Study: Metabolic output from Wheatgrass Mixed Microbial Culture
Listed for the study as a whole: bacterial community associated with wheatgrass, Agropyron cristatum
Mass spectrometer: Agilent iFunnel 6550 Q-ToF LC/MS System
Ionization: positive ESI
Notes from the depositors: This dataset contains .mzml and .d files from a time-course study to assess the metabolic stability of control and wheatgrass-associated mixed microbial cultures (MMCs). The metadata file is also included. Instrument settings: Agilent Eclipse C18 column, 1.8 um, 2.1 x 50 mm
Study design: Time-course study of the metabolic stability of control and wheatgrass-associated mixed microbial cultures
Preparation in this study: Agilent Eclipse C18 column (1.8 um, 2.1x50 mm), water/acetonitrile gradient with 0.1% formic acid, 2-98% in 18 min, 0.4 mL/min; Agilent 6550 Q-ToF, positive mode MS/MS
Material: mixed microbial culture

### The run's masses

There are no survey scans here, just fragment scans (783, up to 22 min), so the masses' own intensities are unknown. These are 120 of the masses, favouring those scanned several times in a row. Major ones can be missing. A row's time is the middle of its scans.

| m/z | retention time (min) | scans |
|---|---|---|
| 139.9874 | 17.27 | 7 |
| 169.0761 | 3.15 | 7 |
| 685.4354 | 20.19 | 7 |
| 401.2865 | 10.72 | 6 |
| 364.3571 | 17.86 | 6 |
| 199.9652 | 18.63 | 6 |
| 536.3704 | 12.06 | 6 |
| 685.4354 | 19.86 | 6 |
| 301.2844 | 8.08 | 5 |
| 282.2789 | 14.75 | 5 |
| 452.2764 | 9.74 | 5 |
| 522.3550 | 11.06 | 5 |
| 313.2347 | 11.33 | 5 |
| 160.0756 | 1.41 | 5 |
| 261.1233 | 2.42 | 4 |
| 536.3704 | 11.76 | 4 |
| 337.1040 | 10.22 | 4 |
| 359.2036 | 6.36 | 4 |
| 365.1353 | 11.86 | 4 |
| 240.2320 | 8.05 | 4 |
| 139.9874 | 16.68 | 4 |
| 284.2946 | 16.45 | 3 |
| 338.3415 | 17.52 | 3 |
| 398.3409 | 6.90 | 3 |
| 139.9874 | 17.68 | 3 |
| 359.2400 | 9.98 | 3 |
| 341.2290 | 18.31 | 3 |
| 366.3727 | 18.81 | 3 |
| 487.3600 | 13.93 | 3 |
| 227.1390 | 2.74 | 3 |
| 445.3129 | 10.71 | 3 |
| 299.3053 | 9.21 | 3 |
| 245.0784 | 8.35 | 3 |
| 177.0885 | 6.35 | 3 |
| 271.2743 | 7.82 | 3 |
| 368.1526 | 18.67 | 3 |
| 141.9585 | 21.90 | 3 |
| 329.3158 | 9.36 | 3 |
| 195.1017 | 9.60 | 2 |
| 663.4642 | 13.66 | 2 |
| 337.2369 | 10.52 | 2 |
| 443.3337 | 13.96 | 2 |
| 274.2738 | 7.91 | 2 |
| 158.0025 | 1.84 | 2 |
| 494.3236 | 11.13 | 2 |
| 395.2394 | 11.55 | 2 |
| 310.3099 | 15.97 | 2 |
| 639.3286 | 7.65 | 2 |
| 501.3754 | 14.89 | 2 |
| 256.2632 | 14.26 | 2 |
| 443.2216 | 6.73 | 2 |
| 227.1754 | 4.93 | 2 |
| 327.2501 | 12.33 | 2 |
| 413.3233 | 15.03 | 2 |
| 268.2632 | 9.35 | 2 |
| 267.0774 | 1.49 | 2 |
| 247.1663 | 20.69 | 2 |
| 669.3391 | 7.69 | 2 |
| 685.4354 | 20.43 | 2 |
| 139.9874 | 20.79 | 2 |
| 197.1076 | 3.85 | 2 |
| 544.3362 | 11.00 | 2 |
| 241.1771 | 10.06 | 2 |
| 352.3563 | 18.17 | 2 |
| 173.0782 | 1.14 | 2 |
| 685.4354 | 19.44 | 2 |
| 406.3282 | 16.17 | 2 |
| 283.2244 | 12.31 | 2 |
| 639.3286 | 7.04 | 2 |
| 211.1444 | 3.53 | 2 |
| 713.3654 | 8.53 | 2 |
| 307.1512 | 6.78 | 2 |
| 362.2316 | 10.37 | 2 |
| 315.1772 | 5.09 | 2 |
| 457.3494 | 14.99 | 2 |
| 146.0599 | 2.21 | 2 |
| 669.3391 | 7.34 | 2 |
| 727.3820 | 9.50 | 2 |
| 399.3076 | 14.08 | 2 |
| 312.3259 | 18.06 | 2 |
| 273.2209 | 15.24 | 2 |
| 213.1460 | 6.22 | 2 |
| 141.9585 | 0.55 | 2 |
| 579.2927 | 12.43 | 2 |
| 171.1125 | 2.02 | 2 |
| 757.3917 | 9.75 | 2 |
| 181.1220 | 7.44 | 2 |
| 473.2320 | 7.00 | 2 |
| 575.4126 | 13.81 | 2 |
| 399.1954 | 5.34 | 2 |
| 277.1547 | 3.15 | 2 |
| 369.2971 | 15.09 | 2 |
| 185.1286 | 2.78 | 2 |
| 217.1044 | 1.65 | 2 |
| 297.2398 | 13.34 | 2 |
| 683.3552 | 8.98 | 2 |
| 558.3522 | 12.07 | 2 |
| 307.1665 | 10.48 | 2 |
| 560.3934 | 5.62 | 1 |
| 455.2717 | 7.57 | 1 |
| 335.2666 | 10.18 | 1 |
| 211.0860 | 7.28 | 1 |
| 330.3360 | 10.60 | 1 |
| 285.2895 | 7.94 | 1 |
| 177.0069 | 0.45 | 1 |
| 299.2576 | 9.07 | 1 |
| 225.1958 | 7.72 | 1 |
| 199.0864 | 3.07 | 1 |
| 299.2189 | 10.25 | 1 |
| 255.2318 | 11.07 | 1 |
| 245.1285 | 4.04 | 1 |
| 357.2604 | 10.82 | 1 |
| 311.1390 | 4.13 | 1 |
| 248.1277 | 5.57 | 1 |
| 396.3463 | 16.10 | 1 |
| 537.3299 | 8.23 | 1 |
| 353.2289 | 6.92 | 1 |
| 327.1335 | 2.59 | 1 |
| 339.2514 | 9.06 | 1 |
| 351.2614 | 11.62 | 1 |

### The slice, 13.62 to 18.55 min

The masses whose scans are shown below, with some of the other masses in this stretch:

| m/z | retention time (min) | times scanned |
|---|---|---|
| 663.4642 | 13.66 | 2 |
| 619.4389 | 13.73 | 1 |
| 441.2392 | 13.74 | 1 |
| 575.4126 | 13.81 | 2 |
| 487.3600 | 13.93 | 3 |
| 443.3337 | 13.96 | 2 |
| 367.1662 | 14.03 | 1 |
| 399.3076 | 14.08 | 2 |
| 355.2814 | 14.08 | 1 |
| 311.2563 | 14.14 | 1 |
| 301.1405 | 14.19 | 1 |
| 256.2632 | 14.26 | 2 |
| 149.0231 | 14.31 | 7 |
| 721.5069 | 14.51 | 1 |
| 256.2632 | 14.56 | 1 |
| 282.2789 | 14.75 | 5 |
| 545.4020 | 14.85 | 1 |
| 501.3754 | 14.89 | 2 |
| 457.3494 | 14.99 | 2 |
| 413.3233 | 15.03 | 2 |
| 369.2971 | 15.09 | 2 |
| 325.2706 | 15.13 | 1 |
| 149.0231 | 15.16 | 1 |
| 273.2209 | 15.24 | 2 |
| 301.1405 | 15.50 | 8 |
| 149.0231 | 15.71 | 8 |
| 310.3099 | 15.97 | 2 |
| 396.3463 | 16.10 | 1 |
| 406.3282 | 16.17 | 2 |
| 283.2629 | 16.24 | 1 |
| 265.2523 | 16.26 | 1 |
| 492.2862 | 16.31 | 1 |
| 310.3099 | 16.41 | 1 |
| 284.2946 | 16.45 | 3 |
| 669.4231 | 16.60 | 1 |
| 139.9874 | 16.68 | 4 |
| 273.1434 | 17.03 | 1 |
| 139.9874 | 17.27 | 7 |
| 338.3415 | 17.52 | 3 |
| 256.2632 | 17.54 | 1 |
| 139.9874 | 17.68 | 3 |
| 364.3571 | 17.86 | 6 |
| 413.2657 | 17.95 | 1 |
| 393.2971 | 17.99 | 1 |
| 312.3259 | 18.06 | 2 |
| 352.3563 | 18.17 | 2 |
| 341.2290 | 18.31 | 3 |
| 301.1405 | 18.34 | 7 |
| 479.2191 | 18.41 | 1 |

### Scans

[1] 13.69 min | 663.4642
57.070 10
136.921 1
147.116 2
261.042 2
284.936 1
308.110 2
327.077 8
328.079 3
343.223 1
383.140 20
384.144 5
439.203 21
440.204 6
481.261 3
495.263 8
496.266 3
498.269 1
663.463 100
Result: Low-mass fragments fit 147.116 C11H15+, 57.070 C4H9+.

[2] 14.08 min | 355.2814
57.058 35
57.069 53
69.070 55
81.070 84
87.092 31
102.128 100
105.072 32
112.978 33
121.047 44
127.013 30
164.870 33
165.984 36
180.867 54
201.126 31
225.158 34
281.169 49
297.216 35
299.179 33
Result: Low-mass fragments fit 87.092 C4H11N2+, 81.070 C6H9+, 69.070 C5H9+.

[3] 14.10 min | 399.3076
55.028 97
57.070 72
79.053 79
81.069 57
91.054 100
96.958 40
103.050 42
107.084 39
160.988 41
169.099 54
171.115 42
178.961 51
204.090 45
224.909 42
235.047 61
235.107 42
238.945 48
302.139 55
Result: Low-mass fragments fit 103.050 C3H7N2O2+, 91.054 C7H7+, 57.070 C4H9+. Possible markers: 91.054 (benzyl or tropylium).

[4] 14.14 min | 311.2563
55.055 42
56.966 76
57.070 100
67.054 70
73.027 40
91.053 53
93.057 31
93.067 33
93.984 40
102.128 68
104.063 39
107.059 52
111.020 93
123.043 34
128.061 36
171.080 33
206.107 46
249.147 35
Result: Low-mass fragments fit 102.128 C6H16N+, 67.054 C5H7+, 57.070 C4H9+.

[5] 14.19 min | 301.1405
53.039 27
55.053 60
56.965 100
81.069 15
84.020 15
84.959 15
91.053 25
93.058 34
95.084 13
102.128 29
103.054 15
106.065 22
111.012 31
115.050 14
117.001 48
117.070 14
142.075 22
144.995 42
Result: Best ion formula, uncertain: C16H22NaO4+. This scan alone may not settle the call. Some main peaks are unassigned, so the spectrum may be mixed.

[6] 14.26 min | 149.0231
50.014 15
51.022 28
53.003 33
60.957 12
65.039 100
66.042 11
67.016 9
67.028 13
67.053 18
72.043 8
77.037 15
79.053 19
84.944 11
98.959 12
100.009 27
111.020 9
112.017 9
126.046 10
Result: Best ion formula, uncertain: C8H5O3+.
Peak formulas, by exact mass: 65.039 C5H5+ (loss of C3O3) | 53.003 C3HO+ (loss of C5H4O2) | 51.022 C4H3+ (loss of C4H2O3) | 50.014 C4H2+•

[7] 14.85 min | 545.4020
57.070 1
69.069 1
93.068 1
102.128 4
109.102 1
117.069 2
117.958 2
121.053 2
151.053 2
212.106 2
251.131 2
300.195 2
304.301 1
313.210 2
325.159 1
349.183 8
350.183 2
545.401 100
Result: Low-mass fragments fit 117.069 C9H9+, 102.128 C6H16N+.

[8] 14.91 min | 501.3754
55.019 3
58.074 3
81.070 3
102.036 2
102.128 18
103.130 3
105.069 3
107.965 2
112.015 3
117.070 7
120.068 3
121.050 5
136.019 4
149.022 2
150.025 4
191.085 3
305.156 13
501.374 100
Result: Low-mass fragments fit 121.050 C5H5N4+, 117.070 C9H9+, 102.128 C6H16N+.

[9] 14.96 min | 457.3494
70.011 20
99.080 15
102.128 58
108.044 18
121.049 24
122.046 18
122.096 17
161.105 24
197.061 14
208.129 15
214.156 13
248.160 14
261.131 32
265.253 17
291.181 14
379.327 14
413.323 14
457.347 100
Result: Low-mass fragments fit 122.096 C8H12N+, 121.049 C4H9O4+, 108.044 C6H6NO+, 102.128 C6H16N+.

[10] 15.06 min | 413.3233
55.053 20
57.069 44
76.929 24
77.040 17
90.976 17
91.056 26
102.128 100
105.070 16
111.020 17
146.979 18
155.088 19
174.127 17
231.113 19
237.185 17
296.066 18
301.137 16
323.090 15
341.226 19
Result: Low-mass fragments fit 105.070 C8H9+, 102.128 C6H16N+.

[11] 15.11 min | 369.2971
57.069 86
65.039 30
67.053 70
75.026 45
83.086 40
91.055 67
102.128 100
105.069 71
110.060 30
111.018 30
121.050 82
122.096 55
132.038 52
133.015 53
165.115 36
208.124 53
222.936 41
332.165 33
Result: Low-mass fragments fit 122.096 C8H12N+, 121.050 C5H5N4+, 110.060 C6H8NO+, 105.069 C8H9+, 102.128 C6H16N+, 91.055 C7H7+, 65.039 C5H5+, 57.069 C4H9+. Possible markers: 91.055 (benzyl or tropylium).

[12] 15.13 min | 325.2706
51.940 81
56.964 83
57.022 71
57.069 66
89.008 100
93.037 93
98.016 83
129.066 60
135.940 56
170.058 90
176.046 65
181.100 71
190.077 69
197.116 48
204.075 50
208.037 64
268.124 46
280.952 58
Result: Unassigned.

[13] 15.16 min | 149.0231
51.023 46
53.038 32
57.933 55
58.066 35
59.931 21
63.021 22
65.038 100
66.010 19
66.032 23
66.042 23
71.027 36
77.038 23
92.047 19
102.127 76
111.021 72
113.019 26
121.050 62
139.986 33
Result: Composition C8H5O3+; not identified further. Some main peaks are unassigned, so the spectrum may be mixed.

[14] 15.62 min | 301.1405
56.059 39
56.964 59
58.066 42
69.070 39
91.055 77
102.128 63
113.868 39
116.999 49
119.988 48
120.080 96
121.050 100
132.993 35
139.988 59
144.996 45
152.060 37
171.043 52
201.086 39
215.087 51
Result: Low-mass fragments fit 120.080 C8H10N+, 69.070 C5H9+. Possible markers: 120.080 (phenylalanine immonium).

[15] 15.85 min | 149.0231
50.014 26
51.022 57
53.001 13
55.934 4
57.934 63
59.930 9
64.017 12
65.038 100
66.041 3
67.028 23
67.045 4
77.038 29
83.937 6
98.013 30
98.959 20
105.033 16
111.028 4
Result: Composition C8H5O3+; not identified further. This scan alone may not settle the call.
Peak formulas, by exact mass: 105.033 C7H5O+ (loss of CO2) | 77.038 C6H5+ (loss of C2O3) | 65.038 C5H5+ (loss of C3O3) | 51.022 C4H3+ (loss of C4H2O3)

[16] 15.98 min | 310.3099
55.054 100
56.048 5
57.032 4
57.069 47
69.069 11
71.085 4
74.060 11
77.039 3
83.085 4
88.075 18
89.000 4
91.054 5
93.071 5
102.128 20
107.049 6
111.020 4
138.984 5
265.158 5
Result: C20H40NO+; most likely C20H39NO as [M+H]+. No structure assigned.
Peak formulas, by exact mass: 102.128 C6H16N+ | 93.071 C7H9+ | 91.054 C7H7+ | 88.075 C4H10NO+ | 83.085 C6H11+ | 74.060 C3H8NO+ | 71.085 C5H11+ | 57.069 C4H9+ | 56.048 C3H6N+ | 55.054 C4H7+
Structure candidates for C20H39NO [M+H]+, most likely first: N-cyclohexyltetradecanamide, CCCCCCCCCCCCCC(=O)NC1CCCCC1 (0.21) | something else (0.79)

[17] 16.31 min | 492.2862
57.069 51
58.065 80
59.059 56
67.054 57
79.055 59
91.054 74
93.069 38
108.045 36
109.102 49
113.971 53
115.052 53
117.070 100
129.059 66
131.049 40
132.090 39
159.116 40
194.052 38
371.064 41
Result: Low-mass fragments fit 117.070 C9H9+, 91.054 C7H7+, 58.065 C3H8N+. Possible markers: 91.054 (benzyl or tropylium).

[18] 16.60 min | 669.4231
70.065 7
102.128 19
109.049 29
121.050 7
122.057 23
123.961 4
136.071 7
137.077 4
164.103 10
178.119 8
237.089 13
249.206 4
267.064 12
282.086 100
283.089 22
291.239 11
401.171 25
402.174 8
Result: Low-mass fragments fit 121.050 C5H5N4+, 109.049 C3H9O4+, 70.065 C4H8N+.

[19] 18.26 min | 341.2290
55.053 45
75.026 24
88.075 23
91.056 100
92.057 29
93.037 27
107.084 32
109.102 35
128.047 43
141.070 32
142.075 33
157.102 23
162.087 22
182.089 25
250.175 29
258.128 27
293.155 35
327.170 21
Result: Low-mass fragments fit 141.070 C11H9+, 88.075 C4H10NO+.

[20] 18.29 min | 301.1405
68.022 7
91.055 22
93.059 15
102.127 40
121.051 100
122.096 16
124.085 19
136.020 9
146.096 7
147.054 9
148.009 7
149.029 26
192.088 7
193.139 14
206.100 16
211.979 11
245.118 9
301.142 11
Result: Best ion formula, uncertain: C14H17N6O2+.

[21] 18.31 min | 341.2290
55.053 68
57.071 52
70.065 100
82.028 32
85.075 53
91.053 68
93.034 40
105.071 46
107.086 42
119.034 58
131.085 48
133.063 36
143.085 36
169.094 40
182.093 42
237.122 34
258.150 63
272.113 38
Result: Low-mass fragments fit 131.085 C10H11+, 119.034 C4H7O4+, 85.075 C4H9N2+, 82.028 C4H4NO+, 70.065 C4H8N+. Possible markers: 70.065 (proline immonium).

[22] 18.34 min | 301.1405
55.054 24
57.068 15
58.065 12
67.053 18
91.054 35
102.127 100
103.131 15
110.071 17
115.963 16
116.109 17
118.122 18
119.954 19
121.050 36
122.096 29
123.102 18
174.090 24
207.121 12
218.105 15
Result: Best ion formula, uncertain: C16H22NaO4+. This scan alone may not settle the call. Some main peaks are unassigned, so the spectrum may be mixed.

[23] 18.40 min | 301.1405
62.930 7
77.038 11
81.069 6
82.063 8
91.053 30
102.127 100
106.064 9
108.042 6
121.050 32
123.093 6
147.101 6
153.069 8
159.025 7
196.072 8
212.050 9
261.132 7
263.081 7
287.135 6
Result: Best ion formula, uncertain: C16H22NaO4+. This scan alone may not settle the call. Some main peaks are unassigned, so the spectrum may be mixed.

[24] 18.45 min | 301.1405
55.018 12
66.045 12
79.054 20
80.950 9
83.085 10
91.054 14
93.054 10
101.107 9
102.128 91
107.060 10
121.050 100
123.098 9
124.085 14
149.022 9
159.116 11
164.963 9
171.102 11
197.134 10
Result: Best ion formula, uncertain: C14H17N6O2+.
Peak formulas, by exact mass: 121.050 C5H5N4+ | 107.060 C6H7N2+ | 91.054 C7H7+ | 83.085 C6H11+ | 79.054 C6H7+ | 55.018 C3H3O+

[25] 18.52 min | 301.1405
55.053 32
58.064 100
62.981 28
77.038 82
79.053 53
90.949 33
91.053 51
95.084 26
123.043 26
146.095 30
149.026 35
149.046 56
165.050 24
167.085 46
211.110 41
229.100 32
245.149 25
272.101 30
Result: Low-mass fragments fit 123.043 C7H7O2+, 77.038 C6H5+.

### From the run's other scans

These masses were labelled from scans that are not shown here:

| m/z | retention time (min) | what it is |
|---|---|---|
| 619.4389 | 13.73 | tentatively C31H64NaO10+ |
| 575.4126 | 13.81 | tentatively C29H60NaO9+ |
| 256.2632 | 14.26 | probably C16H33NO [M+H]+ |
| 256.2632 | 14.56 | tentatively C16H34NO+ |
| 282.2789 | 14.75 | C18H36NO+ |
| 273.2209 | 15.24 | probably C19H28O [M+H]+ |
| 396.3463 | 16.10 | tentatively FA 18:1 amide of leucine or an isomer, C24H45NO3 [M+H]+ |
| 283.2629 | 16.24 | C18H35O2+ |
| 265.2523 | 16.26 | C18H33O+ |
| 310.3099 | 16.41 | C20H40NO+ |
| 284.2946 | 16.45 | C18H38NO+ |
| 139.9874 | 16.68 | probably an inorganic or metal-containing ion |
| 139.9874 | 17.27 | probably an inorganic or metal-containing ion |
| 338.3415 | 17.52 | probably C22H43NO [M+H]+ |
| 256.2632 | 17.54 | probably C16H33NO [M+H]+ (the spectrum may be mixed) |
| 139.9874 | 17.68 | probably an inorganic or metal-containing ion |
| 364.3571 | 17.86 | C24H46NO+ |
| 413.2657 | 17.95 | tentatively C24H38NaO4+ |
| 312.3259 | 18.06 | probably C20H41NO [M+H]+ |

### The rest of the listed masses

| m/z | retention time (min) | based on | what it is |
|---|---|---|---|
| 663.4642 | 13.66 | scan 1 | unknown |
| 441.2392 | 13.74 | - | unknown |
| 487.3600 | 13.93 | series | probably a PEG-type polymer or detergent, one of a series with steps of C2H4O |
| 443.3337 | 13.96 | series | probably a PEG-type polymer or detergent, one of a series with steps of C2H4O |
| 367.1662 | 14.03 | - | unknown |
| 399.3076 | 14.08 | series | probably a PEG-type polymer or detergent, one of a series with steps of C2H4O |
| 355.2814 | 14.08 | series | probably a PEG-type polymer or detergent, one of a series with steps of C2H4O |
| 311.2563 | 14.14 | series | probably a PEG-type polymer or detergent, one of a series with steps of C2H4O |
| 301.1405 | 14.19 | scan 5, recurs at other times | tentatively C16H22NaO4+ (the spectrum may be mixed) (perhaps background, or a peak's tail) |
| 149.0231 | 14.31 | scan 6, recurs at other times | tentatively C8H5O3+ (perhaps background, or a peak's tail) |
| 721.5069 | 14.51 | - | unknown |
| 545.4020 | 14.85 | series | probably a PEG-type polymer or detergent, one of a series with steps of C2H4O |
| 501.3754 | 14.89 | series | probably a PEG-type polymer or detergent, one of a series with steps of C2H4O |
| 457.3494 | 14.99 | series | probably a PEG-type polymer or detergent, one of a series with steps of C2H4O |
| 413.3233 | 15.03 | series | probably a PEG-type polymer or detergent, one of a series with steps of C2H4O |
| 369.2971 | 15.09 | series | probably a PEG-type polymer or detergent, one of a series with steps of C2H4O |
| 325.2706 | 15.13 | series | probably a PEG-type polymer or detergent, one of a series with steps of C2H4O |
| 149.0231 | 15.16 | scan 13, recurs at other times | probably C8H5O3+ (the spectrum may be mixed) (perhaps background, or a peak's tail) |
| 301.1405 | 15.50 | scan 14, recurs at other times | unknown (perhaps background, or a peak's tail) |
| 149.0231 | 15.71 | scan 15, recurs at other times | probably C8H5O3+ (perhaps background, or a peak's tail) |
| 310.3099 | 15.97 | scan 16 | probably C20H39NO [M+H]+ |
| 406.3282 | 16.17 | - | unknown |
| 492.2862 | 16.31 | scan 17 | unknown |
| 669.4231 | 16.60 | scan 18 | unknown |
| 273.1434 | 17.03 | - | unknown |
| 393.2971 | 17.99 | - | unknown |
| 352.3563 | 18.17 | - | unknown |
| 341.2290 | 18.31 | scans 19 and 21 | unknown |
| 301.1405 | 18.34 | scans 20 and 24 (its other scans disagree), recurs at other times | tentatively C14H17N6O2+ (perhaps background, or a peak's tail) |
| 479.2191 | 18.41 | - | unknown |